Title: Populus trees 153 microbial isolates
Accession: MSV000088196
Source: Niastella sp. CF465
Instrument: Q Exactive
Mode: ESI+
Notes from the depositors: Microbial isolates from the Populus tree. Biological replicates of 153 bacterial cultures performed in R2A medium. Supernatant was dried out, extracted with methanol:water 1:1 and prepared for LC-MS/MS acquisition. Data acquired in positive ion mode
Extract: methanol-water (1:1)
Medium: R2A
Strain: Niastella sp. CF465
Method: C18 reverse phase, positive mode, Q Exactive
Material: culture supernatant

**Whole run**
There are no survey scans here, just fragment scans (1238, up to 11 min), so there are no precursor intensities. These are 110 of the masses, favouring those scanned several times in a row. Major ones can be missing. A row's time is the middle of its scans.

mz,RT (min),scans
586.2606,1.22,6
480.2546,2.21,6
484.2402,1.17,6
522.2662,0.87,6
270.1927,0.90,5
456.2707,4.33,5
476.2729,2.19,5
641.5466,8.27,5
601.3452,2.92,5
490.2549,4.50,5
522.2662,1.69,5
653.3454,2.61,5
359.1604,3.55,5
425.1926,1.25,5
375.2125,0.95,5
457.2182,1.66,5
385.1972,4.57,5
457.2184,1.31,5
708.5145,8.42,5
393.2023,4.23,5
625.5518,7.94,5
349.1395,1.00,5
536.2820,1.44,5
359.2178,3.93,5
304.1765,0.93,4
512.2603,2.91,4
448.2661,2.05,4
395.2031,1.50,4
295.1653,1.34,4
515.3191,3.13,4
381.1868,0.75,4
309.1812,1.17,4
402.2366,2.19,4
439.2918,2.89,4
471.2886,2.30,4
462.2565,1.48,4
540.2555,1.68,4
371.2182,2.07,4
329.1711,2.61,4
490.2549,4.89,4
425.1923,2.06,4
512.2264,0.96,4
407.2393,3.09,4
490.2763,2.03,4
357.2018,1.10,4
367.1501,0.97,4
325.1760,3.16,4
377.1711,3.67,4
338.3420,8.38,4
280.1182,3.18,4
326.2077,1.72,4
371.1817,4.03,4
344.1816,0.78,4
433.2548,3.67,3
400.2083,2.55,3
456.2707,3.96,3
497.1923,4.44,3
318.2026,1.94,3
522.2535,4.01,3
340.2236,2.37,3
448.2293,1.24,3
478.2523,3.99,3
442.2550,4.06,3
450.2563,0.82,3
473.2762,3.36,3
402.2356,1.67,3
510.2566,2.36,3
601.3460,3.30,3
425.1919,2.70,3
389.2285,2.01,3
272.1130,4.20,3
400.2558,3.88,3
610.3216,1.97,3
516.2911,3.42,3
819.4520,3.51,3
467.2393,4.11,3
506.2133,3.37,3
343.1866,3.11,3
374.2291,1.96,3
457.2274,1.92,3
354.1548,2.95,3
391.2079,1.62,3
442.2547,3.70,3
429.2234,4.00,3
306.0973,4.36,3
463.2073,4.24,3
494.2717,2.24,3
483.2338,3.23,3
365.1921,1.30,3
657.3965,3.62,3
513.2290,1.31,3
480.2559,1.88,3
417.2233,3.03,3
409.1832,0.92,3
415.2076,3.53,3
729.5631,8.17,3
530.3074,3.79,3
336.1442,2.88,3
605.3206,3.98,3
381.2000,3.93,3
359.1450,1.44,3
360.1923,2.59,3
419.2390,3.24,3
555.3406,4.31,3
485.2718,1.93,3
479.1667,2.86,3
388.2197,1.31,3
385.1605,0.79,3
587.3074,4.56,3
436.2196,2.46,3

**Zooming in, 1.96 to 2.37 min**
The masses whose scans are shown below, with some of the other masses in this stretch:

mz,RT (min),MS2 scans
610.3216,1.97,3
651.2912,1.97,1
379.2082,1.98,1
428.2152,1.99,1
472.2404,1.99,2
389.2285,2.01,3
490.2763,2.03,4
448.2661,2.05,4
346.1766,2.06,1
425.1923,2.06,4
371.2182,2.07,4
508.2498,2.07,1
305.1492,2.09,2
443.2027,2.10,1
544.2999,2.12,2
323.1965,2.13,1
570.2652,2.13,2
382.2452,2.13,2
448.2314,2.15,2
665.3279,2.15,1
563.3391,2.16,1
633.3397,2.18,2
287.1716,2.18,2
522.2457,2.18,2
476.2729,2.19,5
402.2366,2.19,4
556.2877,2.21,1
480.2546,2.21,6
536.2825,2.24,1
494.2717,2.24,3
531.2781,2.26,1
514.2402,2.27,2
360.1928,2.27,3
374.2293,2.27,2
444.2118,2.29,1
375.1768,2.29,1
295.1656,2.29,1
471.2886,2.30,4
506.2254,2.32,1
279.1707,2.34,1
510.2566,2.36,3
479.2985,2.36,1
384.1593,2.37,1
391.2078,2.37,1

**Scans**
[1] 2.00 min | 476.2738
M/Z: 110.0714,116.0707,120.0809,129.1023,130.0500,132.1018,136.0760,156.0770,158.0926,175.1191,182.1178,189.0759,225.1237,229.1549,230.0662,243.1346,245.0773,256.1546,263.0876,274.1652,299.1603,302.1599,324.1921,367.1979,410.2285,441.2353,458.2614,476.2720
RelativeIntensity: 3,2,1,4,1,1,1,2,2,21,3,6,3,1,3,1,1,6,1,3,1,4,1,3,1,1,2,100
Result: Small ions: 158.0926 C6H12N3O2+, 156.0770 C6H10N3O2+, 136.0760 C8H10NO+, 130.0500 C5H8NO3+, 116.0707 C5H10NO2+, 110.0714 C5H8N3+.

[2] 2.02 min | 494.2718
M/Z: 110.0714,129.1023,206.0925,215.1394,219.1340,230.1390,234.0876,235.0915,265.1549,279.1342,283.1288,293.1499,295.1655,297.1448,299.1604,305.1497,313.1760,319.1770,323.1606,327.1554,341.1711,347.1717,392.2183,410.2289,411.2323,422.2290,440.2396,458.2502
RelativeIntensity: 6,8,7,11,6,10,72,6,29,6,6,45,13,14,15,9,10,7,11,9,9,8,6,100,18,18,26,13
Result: Mass differences fit 2 H2O to 458.2502, 3 H2O to 440.2396. Small ions: 110.0714 C5H8N3+.

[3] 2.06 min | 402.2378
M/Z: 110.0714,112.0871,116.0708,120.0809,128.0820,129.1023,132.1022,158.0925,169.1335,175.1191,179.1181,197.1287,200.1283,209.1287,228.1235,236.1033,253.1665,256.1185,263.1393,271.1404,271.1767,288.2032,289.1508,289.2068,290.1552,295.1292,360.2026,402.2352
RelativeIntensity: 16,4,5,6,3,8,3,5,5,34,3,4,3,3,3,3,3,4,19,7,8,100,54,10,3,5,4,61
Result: Small ions: 158.0925 C6H12N3O2+, 116.0708 C5H10NO2+, 110.0714 C5H8N3+. Possible markers: 110.0714 (histidine immonium).

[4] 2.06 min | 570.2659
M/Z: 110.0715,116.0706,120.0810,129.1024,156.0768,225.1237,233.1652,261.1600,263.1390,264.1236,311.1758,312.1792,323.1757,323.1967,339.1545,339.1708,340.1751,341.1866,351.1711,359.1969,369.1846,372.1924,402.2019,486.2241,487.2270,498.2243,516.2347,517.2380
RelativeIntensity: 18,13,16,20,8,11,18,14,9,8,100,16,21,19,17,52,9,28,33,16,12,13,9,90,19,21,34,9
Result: Mass differences fit 3 H2O to 516.2347. Small ions: 156.0768 C6H10N3O2+, 116.0706 C5H10NO2+, 110.0715 C5H8N3+. Possible markers: 110.0715 (histidine immonium).

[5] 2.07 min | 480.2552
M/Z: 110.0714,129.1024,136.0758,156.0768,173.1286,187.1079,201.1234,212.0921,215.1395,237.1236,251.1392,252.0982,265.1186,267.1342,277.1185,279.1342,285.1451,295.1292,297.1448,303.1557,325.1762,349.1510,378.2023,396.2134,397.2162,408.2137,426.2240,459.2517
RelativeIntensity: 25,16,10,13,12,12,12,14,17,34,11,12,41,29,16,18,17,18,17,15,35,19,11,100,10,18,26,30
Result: C20H38N3O10+; most likely C20H37N3O10 as [M+H]+. No structure assigned. A better scan would help confirm this.
Assigned peaks:
m/z 110.0714 C5H8N3+
m/z 136.0758 C8H10NO+
m/z 156.0768 C6H10N3O2+
m/z 173.1286 C8H17N2O2+
m/z 187.1079 C8H15N2O3+
m/z 201.1234 C9H17N2O3+
m/z 212.0921 C10H14NO4+
m/z 215.1395 C10H19N2O3+
m/z 237.1236 C12H17N2O3+
m/z 251.1392 C13H19N2O3+
m/z 252.0982 C11H14N3O4+
m/z 285.1451 C13H21N2O5+
m/z 303.1557 C13H23N2O6+
m/z 349.1510 C15H25O9+
m/z 378.2023 C19H28N3O5+
m/z 396.2134 C19H30N3O6+
m/z 408.2137 C20H30N3O6+
m/z 426.2240 C20H32N3O7+

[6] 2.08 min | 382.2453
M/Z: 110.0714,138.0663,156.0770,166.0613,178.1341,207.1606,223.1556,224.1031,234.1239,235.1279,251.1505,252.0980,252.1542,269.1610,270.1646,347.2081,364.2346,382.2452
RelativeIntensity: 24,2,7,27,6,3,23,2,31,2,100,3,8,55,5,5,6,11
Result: [M+H]+ of C18H31N5O4; a weak lead is CCC(C)C(N)C(=O)NC(Cc1cnc[nH]1)C(=O)NC(CC(C)C)C(=O)O or something close to it.
Assigned peaks:
m/z 110.0714 C5H8N3+
m/z 156.0770 C6H10N3O2+
m/z 166.0613 C7H8N3O2+
m/z 178.1341 C10H16N3+
m/z 223.1556 C11H19N4O+
m/z 234.1239 C12H16N3O2+
m/z 251.1505 C12H19N4O2+
m/z 269.1610 C12H21N4O3+
m/z 347.2081 C18H27N4O3+
m/z 364.2346 C18H30N5O3+
m/z 382.2452 C18H32N5O4+ precursor

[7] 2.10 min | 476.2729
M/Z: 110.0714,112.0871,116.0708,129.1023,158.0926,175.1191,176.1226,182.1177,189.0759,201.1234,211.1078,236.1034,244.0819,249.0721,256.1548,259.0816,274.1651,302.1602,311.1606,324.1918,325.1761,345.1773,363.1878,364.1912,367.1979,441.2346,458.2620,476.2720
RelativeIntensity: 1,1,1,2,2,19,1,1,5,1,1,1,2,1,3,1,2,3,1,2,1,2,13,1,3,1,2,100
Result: Small ions: 158.0926 C6H12N3O2+, 116.0708 C5H10NO2+, 112.0871 C5H10N3+, 110.0714 C5H8N3+. Tentative formulas, best first: C20H38N5O8+ 0.12.

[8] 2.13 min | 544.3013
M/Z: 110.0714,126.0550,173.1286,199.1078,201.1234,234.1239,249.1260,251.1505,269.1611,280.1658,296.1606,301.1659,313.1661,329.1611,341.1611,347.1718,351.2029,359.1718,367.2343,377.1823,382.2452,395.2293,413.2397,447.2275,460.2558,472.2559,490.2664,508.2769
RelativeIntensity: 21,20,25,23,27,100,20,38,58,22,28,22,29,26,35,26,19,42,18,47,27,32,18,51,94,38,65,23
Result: Small ions: 173.1286 C8H17N2O2+, 126.0550 C6H8NO2+, 110.0714 C5H8N3+. Possible markers: 110.0714 (histidine immonium).

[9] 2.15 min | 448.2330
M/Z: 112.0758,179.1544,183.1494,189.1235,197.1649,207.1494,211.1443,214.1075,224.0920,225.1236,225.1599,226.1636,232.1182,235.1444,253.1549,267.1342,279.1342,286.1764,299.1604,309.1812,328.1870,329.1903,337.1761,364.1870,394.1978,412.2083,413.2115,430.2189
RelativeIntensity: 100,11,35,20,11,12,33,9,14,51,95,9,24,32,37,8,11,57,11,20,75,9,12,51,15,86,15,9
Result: Small ions: 112.0758 C6H10NO+.

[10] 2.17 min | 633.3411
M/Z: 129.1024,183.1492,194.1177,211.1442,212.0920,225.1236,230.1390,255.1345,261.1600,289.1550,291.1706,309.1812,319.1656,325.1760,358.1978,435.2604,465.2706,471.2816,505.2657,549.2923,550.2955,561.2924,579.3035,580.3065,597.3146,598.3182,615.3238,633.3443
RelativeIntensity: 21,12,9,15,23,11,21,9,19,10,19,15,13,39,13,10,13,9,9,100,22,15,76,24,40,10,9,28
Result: Not annotated.

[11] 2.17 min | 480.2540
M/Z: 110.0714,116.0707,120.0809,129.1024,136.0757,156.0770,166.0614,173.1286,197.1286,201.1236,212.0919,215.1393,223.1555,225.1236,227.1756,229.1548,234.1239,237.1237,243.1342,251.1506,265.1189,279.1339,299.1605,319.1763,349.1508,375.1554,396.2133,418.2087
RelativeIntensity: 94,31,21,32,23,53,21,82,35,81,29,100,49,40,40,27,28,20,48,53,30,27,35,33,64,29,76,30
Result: C20H38N3O10+; most likely C20H37N3O10 as [M+H]+. No structure assigned.
Assigned peaks:
m/z 110.0714 C5H8N3+
m/z 116.0707 C5H10NO2+
m/z 136.0757 C8H10NO+
m/z 156.0770 C6H10N3O2+
m/z 166.0614 C7H8N3O2+
m/z 173.1286 C8H17N2O2+
m/z 197.1286 C10H17N2O2+
m/z 201.1236 C9H17N2O3+
m/z 212.0919 C10H14NO4+
m/z 215.1393 C10H19N2O3+
m/z 225.1236 C11H17N2O3+
m/z 227.1756 C12H23N2O2+
m/z 229.1548 C11H21N2O3+
m/z 234.1239 C12H16N3O2+
m/z 237.1237 C12H17N2O3+
m/z 243.1342 C11H19N2O4+
m/z 299.1605 C14H23N2O5+
m/z 319.1763 C15H27O7+
m/z 349.1508 C15H25O9+
m/z 396.2133 C19H30N3O6+
m/z 418.2087 C19H32NO9+

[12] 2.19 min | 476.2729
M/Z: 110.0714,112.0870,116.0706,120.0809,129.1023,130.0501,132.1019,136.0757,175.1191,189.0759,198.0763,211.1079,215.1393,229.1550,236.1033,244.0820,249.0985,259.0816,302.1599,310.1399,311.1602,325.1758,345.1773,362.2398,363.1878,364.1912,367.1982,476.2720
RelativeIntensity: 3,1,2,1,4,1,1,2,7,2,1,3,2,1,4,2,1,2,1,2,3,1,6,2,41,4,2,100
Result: Small ions: 110.0714 C5H8N3+. Tentative formulas, best first: C20H38N5O8+ 0.14.

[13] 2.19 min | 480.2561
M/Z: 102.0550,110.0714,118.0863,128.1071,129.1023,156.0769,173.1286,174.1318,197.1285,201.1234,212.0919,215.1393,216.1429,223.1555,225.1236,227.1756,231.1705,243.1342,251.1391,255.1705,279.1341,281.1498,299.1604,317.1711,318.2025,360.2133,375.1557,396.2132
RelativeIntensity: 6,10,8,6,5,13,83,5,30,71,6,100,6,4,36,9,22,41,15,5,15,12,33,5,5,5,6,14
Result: C20H38N3O10+; most likely C20H37N3O10 as [M+H]+. No structure assigned.
Assigned peaks:
m/z 102.0550 C4H8NO2+
m/z 110.0714 C5H8N3+
m/z 118.0863 C5H12NO2+
m/z 128.1071 C7H14NO+
m/z 156.0769 C6H10N3O2+
m/z 173.1286 C8H17N2O2+
m/z 197.1285 C10H17N2O2+
m/z 201.1234 C9H17N2O3+
m/z 212.0919 C10H14NO4+
m/z 215.1393 C10H19N2O3+
m/z 225.1236 C11H17N2O3+
m/z 227.1756 C12H23N2O2+
m/z 231.1705 C11H23N2O3+
m/z 243.1342 C11H19N2O4+
m/z 251.1391 C13H19N2O3+
m/z 255.1705 C13H23N2O3+
m/z 299.1604 C14H23N2O5+
m/z 317.1711 C14H25N2O6+
m/z 318.2025 C14H28N3O5+
m/z 360.2133 C16H30N3O6+
m/z 396.2132 C19H30N3O6+

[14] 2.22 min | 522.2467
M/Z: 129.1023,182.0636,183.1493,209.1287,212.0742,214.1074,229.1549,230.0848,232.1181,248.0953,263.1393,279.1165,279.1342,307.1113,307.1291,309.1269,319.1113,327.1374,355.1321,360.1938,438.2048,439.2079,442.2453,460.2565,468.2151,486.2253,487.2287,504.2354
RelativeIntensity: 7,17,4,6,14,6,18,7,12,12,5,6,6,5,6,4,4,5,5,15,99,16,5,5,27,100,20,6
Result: C25H36N3O9+; most likely C25H35N3O9 as [M+H]+. No structure assigned. A better scan would help confirm this.
Assigned peaks:
m/z 183.1493 C10H19N2O+
m/z 209.1287 C11H17N2O2+
m/z 214.1074 C10H16NO4+
m/z 229.1549 C11H21N2O3+
m/z 232.1181 C10H18NO5+
m/z 248.0953 C16H12N2O+•
m/z 263.1393 C14H19N2O3+
m/z 279.1165 C22H15+
m/z 279.1342 C14H19N2O4+
m/z 307.1291 C15H19N2O5+
m/z 327.1374 C23H19O2+
m/z 360.1938 C21H28O5+•
m/z 468.2151 C25H30N3O6+
m/z 486.2253 C25H32N3O7+
m/z 504.2354 C25H34N3O8+

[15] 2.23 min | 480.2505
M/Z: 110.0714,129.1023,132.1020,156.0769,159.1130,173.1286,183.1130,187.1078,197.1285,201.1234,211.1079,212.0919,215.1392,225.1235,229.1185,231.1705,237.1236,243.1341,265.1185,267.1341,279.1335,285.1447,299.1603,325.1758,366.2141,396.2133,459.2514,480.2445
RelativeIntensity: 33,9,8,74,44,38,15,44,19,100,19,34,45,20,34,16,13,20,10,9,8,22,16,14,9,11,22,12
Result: Small ions: 173.1286 C8H17N2O2+, 159.1130 C7H15N2O2+, 156.0769 C6H10N3O2+, 132.1020 C6H14NO2+, 110.0714 C5H8N3+. Possible markers: 110.0714 (histidine immonium).

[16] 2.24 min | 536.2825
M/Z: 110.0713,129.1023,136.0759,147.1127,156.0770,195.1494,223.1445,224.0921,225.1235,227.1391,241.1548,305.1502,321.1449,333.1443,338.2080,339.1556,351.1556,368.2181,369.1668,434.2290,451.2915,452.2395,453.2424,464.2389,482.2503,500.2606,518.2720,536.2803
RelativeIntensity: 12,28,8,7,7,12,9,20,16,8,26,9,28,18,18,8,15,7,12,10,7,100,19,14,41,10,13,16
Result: Mass differences fit H2O to 518.2720, 2 H2O to 500.2606, 3 H2O to 482.2503. Small ions: 156.0770 C6H10N3O2+, 147.1127 C6H15N2O2+, 136.0759 C8H10NO+, 110.0713 C5H8N3+. Tentative formulas, best first: C24H38N7O7+ 0.18.

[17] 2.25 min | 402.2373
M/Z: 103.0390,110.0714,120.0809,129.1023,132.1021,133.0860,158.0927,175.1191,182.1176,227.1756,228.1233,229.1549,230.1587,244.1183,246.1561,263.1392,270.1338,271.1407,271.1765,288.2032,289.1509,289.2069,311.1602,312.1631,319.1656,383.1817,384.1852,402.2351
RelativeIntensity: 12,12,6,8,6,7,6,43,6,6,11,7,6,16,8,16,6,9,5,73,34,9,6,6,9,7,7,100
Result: Small ions: 158.0927 C6H12N3O2+, 133.0860 C6H13O3+, 132.1021 C6H14NO2+, 110.0714 C5H8N3+, 103.0390 C4H7O3+. Possible markers: 110.0714 (histidine immonium).

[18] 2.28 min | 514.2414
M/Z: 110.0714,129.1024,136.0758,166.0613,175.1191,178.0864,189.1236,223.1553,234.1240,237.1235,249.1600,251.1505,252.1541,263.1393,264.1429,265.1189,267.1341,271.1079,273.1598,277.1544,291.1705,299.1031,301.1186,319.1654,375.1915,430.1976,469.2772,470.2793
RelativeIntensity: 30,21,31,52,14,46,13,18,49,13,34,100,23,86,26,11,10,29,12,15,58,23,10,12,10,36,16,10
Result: Small ions: 136.0758 C8H10NO+, 110.0714 C5H8N3+. Possible markers: 136.0758 (tyrosine immonium), 110.0714 (histidine immonium).

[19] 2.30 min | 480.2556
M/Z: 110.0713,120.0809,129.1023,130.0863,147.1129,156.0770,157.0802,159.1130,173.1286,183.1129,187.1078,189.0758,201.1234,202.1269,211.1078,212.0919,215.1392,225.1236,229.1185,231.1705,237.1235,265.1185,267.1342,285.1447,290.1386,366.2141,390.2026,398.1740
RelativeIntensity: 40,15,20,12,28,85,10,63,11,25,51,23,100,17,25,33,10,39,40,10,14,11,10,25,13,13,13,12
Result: C20H38N3O10+; most likely C20H37N3O10 as [M+H]+. No structure assigned.
Assigned peaks:
m/z 110.0713 C5H8N3+
m/z 130.0863 C6H12NO2+
m/z 147.1129 C6H15N2O2+
m/z 156.0770 C6H10N3O2+
m/z 159.1130 C7H15N2O2+
m/z 173.1286 C8H17N2O2+
m/z 183.1129 C9H15N2O2+
m/z 187.1078 C8H15N2O3+
m/z 189.0758 C8H13O5+
m/z 201.1234 C9H17N2O3+
m/z 211.1078 C10H15N2O3+
m/z 212.0919 C10H14NO4+
m/z 215.1392 C10H19N2O3+
m/z 225.1236 C11H17N2O3+
m/z 229.1185 C10H17N2O4+
m/z 231.1705 C11H23N2O3+
m/z 237.1235 C12H17N2O3+
m/z 285.1447 C13H21N2O5+
m/z 366.2141 C19H30N2O5+•
m/z 390.2026 C20H28N3O5+

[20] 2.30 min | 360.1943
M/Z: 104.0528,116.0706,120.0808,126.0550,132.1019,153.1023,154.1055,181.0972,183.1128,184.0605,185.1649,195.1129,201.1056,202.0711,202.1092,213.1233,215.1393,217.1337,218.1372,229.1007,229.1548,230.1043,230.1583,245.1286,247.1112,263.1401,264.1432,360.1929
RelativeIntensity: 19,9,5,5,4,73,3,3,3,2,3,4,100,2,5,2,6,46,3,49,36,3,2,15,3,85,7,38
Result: C16H30N3O4S+; most likely C16H29N3O4S as [M+H]+. No structure assigned.
Assigned peaks:
m/z 104.0528 C4H10NS+
m/z 116.0706 C5H10NO2+
m/z 126.0550 C6H8NO2+
m/z 132.1019 C6H14NO2+
m/z 153.1023 C8H13N2O+
m/z 195.1129 C10H15N2O2+
m/z 201.1056 C9H17N2OS+
m/z 215.1393 C10H19N2O3+
m/z 217.1337 C13H17N2O+
m/z 229.1007 C10H17N2O2S+
m/z 229.1548 C11H21N2O3+
m/z 245.1286 C14H17N2O2+
m/z 263.1401 C14H19N2O3+
m/z 360.1929 C16H30N3O4S+ precursor

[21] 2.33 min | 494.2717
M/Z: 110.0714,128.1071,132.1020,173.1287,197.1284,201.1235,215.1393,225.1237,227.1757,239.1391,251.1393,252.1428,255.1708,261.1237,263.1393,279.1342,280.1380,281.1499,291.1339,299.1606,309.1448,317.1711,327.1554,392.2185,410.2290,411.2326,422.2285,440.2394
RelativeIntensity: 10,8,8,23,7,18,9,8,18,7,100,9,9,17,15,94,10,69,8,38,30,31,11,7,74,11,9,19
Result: Mass differences fit 3 H2O to 440.2394. Small ions: 173.1287 C8H17N2O2+, 132.1020 C6H14NO2+, 128.1071 C7H14NO+, 110.0714 C5H8N3+.

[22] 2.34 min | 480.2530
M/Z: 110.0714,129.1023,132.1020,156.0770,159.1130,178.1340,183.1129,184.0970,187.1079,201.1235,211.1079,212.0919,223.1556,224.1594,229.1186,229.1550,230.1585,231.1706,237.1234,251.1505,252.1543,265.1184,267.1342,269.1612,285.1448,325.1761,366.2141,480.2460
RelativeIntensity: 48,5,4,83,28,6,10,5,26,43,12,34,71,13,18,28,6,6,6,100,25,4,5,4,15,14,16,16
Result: Tentative composition C20H38N3O10+. A better scan would help confirm this.
Assigned peaks:
m/z 110.0714 C5H8N3+
m/z 132.1020 C6H14NO2+
m/z 156.0770 C6H10N3O2+
m/z 159.1130 C7H15N2O2+
m/z 178.1340 C10H16N3+
m/z 183.1129 C9H15N2O2+
m/z 184.0970 C9H14NO3+
m/z 187.1079 C8H15N2O3+
m/z 201.1235 C9H17N2O3+
m/z 211.1079 C10H15N2O3+
m/z 212.0919 C10H14NO4+
m/z 229.1186 C10H17N2O4+
m/z 229.1550 C11H21N2O3+
m/z 231.1706 C11H23N2O3+
m/z 237.1234 C12H17N2O3+
m/z 285.1448 C13H21N2O5+
m/z 366.2141 C19H30N2O5+•

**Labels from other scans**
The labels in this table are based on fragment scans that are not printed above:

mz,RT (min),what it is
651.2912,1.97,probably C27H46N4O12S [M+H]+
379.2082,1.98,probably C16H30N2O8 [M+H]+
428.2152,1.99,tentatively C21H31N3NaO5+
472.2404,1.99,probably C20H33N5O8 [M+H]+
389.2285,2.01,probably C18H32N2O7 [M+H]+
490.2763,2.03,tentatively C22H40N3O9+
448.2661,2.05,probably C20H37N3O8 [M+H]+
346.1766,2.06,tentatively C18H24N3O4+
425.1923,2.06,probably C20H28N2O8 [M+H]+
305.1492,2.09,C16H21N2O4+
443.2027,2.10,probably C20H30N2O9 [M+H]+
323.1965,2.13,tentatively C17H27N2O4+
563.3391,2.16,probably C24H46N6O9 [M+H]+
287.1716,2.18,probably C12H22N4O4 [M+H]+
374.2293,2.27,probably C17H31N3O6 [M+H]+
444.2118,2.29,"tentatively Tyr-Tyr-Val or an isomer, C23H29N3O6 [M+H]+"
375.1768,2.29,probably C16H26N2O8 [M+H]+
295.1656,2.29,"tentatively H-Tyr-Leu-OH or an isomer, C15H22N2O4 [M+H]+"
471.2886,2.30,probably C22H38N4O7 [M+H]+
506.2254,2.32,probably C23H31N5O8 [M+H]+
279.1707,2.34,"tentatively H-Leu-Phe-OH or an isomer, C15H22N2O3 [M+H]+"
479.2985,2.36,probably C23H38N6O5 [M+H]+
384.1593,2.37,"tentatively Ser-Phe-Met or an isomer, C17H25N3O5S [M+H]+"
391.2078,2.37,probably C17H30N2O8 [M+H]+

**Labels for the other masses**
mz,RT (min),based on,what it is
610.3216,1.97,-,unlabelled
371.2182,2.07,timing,probably [M+H-H2O]+ of the molecule that gives 389.2285 (C18H32N2O7)
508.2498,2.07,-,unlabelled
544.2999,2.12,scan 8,unlabelled
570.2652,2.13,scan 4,unlabelled
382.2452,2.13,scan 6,"tentatively CCC(C)C(N)C(=O)NC(Cc1cnc[nH]1)C(=O)NC(CC(C)C)C(=O)O or an isomer, C18H31N5O4 [M+H]+"
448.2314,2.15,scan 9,unlabelled
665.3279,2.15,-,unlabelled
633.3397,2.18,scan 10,unlabelled
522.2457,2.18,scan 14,probably C25H35N3O9 [M+H]+
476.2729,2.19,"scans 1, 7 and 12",unlabelled
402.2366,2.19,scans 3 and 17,unlabelled
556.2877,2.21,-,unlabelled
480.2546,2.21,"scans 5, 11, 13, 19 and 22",probably C20H37N3O10 [M+H]+
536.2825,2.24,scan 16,unlabelled
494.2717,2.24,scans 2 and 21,unlabelled
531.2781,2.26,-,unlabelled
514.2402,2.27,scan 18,unlabelled
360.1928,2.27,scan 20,probably C16H29N3O4S [M+H]+
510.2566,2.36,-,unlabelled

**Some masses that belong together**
- At 2.01 min, 2 masses probably come from one molecule, C18H32N2O7: 389.2285 [M+H]+ and 371.2182 [M+H-H2O]+.